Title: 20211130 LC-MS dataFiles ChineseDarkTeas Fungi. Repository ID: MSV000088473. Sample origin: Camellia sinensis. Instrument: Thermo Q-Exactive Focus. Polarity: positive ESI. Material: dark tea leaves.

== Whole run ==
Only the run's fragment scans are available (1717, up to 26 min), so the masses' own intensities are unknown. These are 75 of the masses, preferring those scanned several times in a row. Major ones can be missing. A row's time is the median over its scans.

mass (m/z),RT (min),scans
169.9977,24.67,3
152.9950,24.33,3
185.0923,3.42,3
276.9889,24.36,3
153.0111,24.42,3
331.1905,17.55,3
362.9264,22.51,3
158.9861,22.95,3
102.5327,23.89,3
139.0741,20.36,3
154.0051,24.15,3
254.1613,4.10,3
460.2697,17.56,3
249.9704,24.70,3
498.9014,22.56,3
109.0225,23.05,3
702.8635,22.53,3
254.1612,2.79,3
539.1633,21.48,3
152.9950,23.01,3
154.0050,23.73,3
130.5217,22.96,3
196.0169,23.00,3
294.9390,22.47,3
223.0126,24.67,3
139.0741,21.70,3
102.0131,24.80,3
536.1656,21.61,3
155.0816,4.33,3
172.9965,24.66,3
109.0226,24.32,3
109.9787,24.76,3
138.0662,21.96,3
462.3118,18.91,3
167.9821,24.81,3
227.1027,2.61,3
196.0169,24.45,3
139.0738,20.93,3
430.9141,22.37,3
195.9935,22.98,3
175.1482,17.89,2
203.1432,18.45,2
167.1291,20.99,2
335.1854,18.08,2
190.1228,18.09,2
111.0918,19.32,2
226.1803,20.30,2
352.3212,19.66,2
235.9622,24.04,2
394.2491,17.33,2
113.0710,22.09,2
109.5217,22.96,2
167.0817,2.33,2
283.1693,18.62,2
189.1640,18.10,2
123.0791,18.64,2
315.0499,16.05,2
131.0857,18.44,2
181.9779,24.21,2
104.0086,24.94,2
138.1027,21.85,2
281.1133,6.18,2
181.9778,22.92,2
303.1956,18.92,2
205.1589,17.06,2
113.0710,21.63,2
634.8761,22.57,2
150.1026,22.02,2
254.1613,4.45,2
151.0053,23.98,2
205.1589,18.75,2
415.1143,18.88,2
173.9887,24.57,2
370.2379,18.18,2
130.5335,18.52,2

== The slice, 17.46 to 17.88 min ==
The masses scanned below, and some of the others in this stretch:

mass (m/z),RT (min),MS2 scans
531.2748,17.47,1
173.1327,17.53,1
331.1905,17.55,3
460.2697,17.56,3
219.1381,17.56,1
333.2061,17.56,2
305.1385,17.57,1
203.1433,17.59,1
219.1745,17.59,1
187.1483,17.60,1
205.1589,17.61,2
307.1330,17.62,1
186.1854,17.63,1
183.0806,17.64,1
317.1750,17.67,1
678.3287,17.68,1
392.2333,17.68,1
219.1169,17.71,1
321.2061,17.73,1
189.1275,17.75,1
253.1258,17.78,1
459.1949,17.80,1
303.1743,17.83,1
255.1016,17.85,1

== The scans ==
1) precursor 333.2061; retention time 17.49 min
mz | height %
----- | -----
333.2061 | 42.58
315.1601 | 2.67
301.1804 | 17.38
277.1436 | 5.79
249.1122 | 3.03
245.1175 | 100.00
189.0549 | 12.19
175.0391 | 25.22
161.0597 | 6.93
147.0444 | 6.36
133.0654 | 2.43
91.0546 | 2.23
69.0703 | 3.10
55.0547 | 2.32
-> Likely formula C20H28O4 ([M+H]+, ion C20H29O4+).
Assigned peaks: 147.0444 = C9H7O2+; 161.0597 = C10H9O2+; 175.0391 = C10H7O3+; 189.0549 = C11H9O3+; 245.1175 = C15H17O3+ (loss of C5H12O); 277.1436 = C16H21O4+ (loss of C4H8); 301.1804 = C19H25O3+ (loss of CH4O); 333.2061 = precursor

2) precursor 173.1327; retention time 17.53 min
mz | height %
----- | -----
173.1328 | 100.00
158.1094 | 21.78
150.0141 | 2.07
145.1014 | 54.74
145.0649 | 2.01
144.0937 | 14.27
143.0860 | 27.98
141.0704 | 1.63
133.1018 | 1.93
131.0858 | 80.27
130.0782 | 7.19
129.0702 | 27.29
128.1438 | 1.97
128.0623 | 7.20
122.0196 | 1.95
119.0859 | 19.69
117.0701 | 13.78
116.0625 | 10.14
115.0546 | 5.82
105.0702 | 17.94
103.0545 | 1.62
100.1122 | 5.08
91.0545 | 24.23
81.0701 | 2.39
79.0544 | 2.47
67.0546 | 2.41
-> The ion is C13H17+.
Assigned peaks: 91.0545 = C7H7+ (loss of C6H10); 105.0702 = C8H9+ (loss of C5H8); 115.0546 = C9H7+ (loss of C4H10); 116.0625 = C9H8+•; 117.0701 = C9H9+ (loss of C4H8); 119.0859 = C9H11+ (loss of C4H6); 129.0702 = C10H9+ (loss of C3H8); 131.0858 = C10H11+ (loss of C3H6); 143.0860 = C11H11+ (loss of C2H6); 144.0937 = C11H12+•; 145.1014 = C11H13+ (loss of C2H4); 158.1094 = C12H14+•; 173.1328 = precursor

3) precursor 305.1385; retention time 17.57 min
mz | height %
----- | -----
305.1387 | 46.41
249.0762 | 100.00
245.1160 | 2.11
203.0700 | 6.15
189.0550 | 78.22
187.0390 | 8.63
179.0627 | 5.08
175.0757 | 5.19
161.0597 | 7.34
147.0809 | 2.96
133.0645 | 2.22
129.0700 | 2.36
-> Likely formula C17H20O5 ([M+H]+, ion C17H21O5+).
Assigned peaks: 161.0597 = C10H9O2+; 175.0757 = C11H11O2+; 187.0390 = C11H7O3+; 189.0550 = C11H9O3+; 203.0700 = C12H11O3+; 249.0762 = C13H13O5+ (loss of C4H8); 305.1387 = precursor

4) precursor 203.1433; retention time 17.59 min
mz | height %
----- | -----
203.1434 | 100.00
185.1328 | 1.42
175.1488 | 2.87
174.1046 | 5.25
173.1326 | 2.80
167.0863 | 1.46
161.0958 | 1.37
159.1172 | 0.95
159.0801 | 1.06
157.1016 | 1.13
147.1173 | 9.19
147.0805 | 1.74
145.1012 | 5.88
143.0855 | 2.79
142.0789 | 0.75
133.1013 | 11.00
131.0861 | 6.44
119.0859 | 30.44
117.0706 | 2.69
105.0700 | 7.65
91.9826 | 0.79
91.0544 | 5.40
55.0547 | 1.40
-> The ion is C14H19O+.
Assigned peaks: 55.0547 = C4H7+; 91.0544 = C7H7+; 105.0700 = C8H9+ (loss of C6H10O); 117.0706 = C9H9+ (loss of C5H10O); 119.0859 = C9H11+ (loss of C5H8O); 131.0861 = C10H11+ (loss of C4H8O); 133.1013 = C10H13+ (loss of C4H6O); 143.0855 = C11H11+ (loss of C3H8O); 145.1012 = C11H13+ (loss of C3H6O); 147.0805 = C10H11O+ (loss of C4H8); 147.1173 = C11H15+ (loss of C3H4O); 161.0958 = C11H13O+ (loss of C3H6); 173.1326 = C13H17+ (loss of CH2O); 174.1046 = C12H14O+•; 175.1488 = C13H19+ (loss of CO); 185.1328 = C14H17+ (loss of H2O); 203.1434 = precursor

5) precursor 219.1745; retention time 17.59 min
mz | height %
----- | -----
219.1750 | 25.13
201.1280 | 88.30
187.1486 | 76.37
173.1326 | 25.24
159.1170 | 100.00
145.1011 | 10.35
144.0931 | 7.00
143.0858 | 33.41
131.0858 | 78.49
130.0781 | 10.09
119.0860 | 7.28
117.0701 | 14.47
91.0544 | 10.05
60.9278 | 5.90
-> The ion is C15H23O+.
Assigned peaks: 91.0544 = C7H7+; 117.0701 = C9H9+; 119.0860 = C9H11+; 130.0781 = C10H10+•; 131.0858 = C10H11+ (loss of C5H12O); 145.1011 = C11H13+ (loss of C4H10O); 159.1170 = C12H15+ (loss of C3H8O); 173.1326 = C13H17+ (loss of C2H6O); 187.1486 = C14H19+ (loss of CH4O); 219.1750 = precursor

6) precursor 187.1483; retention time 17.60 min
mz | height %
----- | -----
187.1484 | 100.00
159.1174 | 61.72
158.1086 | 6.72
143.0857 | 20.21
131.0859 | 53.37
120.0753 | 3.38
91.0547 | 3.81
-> The ion is C14H19+.
Assigned peaks: 91.0547 = C7H7+ (loss of C7H12); 131.0859 = C10H11+ (loss of C4H8); 143.0857 = C11H11+ (loss of C3H8); 158.1086 = C12H14+•; 159.1174 = C12H15+ (loss of C2H4); 187.1484 = precursor

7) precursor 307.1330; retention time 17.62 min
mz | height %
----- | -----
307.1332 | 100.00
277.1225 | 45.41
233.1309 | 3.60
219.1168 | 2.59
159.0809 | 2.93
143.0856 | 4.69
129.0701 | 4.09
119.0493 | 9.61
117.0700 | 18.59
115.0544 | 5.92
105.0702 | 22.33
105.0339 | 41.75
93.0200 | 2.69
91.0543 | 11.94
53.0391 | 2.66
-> The ion is C20H19O3+.
Assigned peaks: 53.0391 = C4H5+; 91.0543 = C7H7+; 105.0339 = C7H5O+; 105.0702 = C8H9+; 115.0544 = C9H7+; 117.0700 = C9H9+; 119.0493 = C8H7O+; 129.0701 = C10H9+; 143.0856 = C11H11+; 159.0809 = C11H11O+; 219.1168 = C17H15+ (loss of C3H4O3); 277.1225 = C19H17O2+ (loss of CH2O); 307.1332 = precursor

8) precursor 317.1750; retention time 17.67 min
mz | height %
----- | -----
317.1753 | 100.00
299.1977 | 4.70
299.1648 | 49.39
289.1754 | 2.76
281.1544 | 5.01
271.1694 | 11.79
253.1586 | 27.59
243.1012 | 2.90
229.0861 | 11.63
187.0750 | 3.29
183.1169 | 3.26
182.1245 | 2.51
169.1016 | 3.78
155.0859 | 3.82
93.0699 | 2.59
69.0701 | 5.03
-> The ion is C19H25O4+.
Assigned peaks: 69.0701 = C5H9+; 93.0699 = C7H9+; 155.0859 = C12H11+; 169.1016 = C13H13+; 183.1169 = C14H15+; 187.0750 = C12H11O2+; 229.0861 = C14H13O3+ (loss of C5H12O); 243.1012 = C15H15O3+ (loss of C4H10O); 253.1586 = C18H21O+ (loss of CH2O2 + H2O); 271.1694 = C18H23O2+ (loss of CH2O2); 281.1544 = C19H21O2+ (loss of 2 H2O); 299.1648 = C19H23O3+ (loss of H2O); 317.1753 = precursor
Possible structures for C19H24O4 [M+H]+ (probability): C=CC1(C)C=C2C(=O)OC(=O)C3=C(CCCC3(C)C)C2(O)CC1: 0.19; Nagilactone f, CC(C)C1OC(=O)C=C2C1=CC1OC(=O)C3(C)CCCC2(C)C13: 0.04; CC1=CC2(CCC3C(C)(C)CCCC34COC(=O)C=C24)OC1=O: 0.04; not listed: 0.73

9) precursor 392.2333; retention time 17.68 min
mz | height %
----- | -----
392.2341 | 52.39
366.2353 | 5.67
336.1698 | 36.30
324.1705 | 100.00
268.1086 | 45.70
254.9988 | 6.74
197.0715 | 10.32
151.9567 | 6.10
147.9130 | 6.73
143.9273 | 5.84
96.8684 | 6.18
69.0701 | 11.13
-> Likely formula C24H29N3O2 ([M+H]+, ion C24H30N3O2+).
Assigned peaks: 69.0701 = C5H9+; 197.0715 = C12H9N2O+; 268.1086 = C15H14N3O2+; 324.1705 = C19H22N3O2+ (loss of C5H8); 392.2341 = precursor
Possible structures for C24H29N3O2 [M+H]+ (probability): isoechinulin A, C=CC(C)(C)c1[nH]c2ccc(CC=C(C)C)cc2c1C=C1NC(=O)C(C)NC1=O: 0.20; Neoechinulin D, C=CC(C)(C)c1[nH]c2cc(CC=C(C)C)ccc2c1C=C1N=C(O)C(C)N=C1O: 0.14; variecolorin G, C=CC(C)(C)c1[nH]c2c(CC=C(C)C)cccc2c1C=C1N=C(O)C(C)N=C1O: 0.03; not listed: 0.63

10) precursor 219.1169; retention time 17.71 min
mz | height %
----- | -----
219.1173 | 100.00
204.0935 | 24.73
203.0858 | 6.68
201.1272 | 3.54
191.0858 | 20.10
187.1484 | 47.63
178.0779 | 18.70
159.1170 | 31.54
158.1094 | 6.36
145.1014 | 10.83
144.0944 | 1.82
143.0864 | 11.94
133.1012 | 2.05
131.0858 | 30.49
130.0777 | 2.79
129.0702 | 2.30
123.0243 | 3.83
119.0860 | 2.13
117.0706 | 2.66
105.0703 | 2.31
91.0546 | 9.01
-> The ion is C17H15+.
Assigned peaks: 91.0546 = C7H7+; 105.0703 = C8H9+; 117.0706 = C9H9+; 119.0860 = C9H11+; 129.0702 = C10H9+ (loss of C7H6); 131.0858 = C10H11+ (loss of C7H4); 143.0864 = C11H11+ (loss of C6H4); 178.0779 = C14H10+•; 191.0858 = C15H11+ (loss of C2H4); 203.0858 = C16H11+ (loss of CH4); 204.0935 = C16H12+•; 219.1173 = precursor

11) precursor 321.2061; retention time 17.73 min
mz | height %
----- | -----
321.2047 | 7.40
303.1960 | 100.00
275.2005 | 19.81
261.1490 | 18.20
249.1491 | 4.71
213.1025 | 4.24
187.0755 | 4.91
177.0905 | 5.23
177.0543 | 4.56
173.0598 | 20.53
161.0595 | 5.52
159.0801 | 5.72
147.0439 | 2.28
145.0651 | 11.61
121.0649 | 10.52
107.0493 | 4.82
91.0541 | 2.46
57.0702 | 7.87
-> Likely formula C19H28O4 ([M+H]+, ion C19H29O4+).
Assigned peaks: 57.0702 = C4H9+; 107.0493 = C7H7O+; 121.0649 = C8H9O+; 145.0651 = C10H9O+; 159.0801 = C11H11O+; 161.0595 = C10H9O2+; 173.0598 = C11H9O2+; 177.0543 = C10H9O3+; 177.0905 = C11H13O2+; 249.1491 = C15H21O3+ (loss of C4H8O); 261.1490 = C16H21O3+ (loss of C3H8O); 275.2005 = C18H27O2+ (loss of CH2O2); 303.1960 = C19H27O3+ (loss of H2O); 321.2047 = precursor
Possible structures for C19H28O4 [M+H]+ (probability): Salicylaldehydium B, CCCCCCCc1c(O)cc2c(c1C=O)OC(C)(C)C(O)C2: 0.44; CCCOc1cc(O)c2c(c1)CCCCCCCC(C)OC2=O: 0.04; not listed: 0.52

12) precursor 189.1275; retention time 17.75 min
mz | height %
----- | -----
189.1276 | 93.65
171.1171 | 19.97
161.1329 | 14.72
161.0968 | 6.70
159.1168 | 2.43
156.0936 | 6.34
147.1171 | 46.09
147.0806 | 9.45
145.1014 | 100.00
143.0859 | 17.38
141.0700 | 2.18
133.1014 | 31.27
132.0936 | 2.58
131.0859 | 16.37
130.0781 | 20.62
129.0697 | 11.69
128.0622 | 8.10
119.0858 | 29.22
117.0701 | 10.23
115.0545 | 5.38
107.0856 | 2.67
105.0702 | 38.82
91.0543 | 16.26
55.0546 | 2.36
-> The ion is C13H17O+.
Assigned peaks: 91.0543 = C7H7+ (loss of C6H10O); 105.0702 = C8H9+ (loss of C5H8O); 115.0545 = C9H7+ (loss of C4H10O); 117.0701 = C9H9+ (loss of C4H8O); 119.0858 = C9H11+ (loss of C4H6O); 129.0697 = C10H9+ (loss of C3H8O); 130.0781 = C10H10+•; 131.0859 = C10H11+ (loss of C3H6O); 133.1014 = C10H13+ (loss of C3H4O); 143.0859 = C11H11+ (loss of C2H6O); 145.1014 = C11H13+ (loss of C2H4O); 147.0806 = C10H11O+ (loss of C3H6); 147.1171 = C11H15+ (loss of C2H2O); 161.0968 = C11H13O+ (loss of C2H4); 161.1329 = C12H17+ (loss of CO); 171.1171 = C13H15+ (loss of H2O); 189.1276 = precursor

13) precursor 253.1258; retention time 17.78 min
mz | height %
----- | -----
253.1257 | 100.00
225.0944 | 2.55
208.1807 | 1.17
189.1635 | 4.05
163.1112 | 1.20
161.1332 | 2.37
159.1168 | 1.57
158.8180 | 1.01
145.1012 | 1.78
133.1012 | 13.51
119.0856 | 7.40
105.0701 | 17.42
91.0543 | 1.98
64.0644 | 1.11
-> The ion is C14H21O2S+.
Assigned peaks: 91.0543 = C7H7+; 105.0701 = C8H9+; 119.0856 = C9H11+; 133.1012 = C10H13+; 145.1012 = C11H13+; 159.1168 = C12H15+ (loss of C2H6O2S); 161.1332 = C12H17+ (loss of C2H4O2S); 163.1112 = C11H15O+ (loss of C3H6OS); 189.1635 = C14H21+ (loss of O2S); 225.0944 = C12H17O2S+ (loss of C2H4); 253.1257 = precursor

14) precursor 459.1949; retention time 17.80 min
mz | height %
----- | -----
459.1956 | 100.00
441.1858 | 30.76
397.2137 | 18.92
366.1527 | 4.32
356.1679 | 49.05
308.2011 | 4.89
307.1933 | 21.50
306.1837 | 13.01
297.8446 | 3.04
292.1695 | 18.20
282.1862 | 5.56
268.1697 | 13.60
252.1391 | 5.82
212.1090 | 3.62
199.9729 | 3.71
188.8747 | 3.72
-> Candidate ion formulas, none certain: C24H31N2O5S+, score 0.83. The first would be C24H30N2O5S as [M+H]+. If C24H31N2O5S+: fragment formulas: 441.1858 C24H29N2O4S+, 397.2137 C23H29N2O4+, 366.1527 C22H24NO2S+, 356.1679 C21H26NO2S+, 308.2011 C21H26NO+, 292.1695 C20H22NO+, 282.1862 C19H24NO+, 268.1697 C18H22NO+, 252.1391 C17H18NO+. Precursor loses H2O to 441.1858.

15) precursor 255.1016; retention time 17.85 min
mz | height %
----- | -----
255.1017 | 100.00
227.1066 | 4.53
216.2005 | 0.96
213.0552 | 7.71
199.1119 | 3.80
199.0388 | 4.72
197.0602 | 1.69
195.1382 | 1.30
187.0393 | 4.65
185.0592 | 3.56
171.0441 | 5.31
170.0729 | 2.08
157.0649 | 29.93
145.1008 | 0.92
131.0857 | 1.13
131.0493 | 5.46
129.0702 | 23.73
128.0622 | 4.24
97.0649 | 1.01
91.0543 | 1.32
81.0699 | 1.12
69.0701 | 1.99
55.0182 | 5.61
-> The ion is C16H15O3+.
Assigned peaks: 55.0182 = C3H3O+; 69.0701 = C5H9+; 91.0543 = C7H7+; 128.0622 = C10H8+•; 129.0702 = C10H9+; 131.0493 = C9H7O+; 157.0649 = C11H9O+ (loss of C5H6O2); 171.0441 = C11H7O2+ (loss of C5H8O); 185.0592 = C12H9O2+ (loss of C4H6O); 187.0393 = C11H7O3+ (loss of C5H8); 197.0602 = C13H9O2+ (loss of C3H6O); 199.0388 = C12H7O3+ (loss of C4H8); 199.1119 = C14H15O+ (loss of C2O2); 213.0552 = C13H9O3+ (loss of C3H6); 227.1066 = C15H15O2+ (loss of CO); 255.1017 = precursor

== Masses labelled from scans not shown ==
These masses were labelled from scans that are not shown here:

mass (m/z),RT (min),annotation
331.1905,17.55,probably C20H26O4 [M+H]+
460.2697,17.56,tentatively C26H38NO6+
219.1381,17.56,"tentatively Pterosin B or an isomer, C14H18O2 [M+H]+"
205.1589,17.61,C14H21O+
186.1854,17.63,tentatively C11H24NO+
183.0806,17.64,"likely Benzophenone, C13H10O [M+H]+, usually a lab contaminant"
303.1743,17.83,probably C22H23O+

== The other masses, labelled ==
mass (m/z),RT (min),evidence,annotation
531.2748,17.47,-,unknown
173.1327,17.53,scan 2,C13H17+
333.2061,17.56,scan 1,probably C20H28O4 [M+H]+
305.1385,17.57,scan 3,probably C17H20O5 [M+H]+
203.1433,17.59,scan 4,C14H19O+
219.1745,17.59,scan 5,C15H23O+
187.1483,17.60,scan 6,C14H19+
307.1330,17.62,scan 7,C20H19O3+
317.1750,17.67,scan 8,C19H25O4+
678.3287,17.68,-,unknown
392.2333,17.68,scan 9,probably C24H29N3O2 [M+H]+
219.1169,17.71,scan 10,C17H15+
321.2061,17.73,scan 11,probably C19H28O4 [M+H]+
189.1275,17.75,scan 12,C13H17O+
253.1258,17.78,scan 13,C14H21O2S+
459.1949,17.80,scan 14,unknown
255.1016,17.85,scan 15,C16H15O3+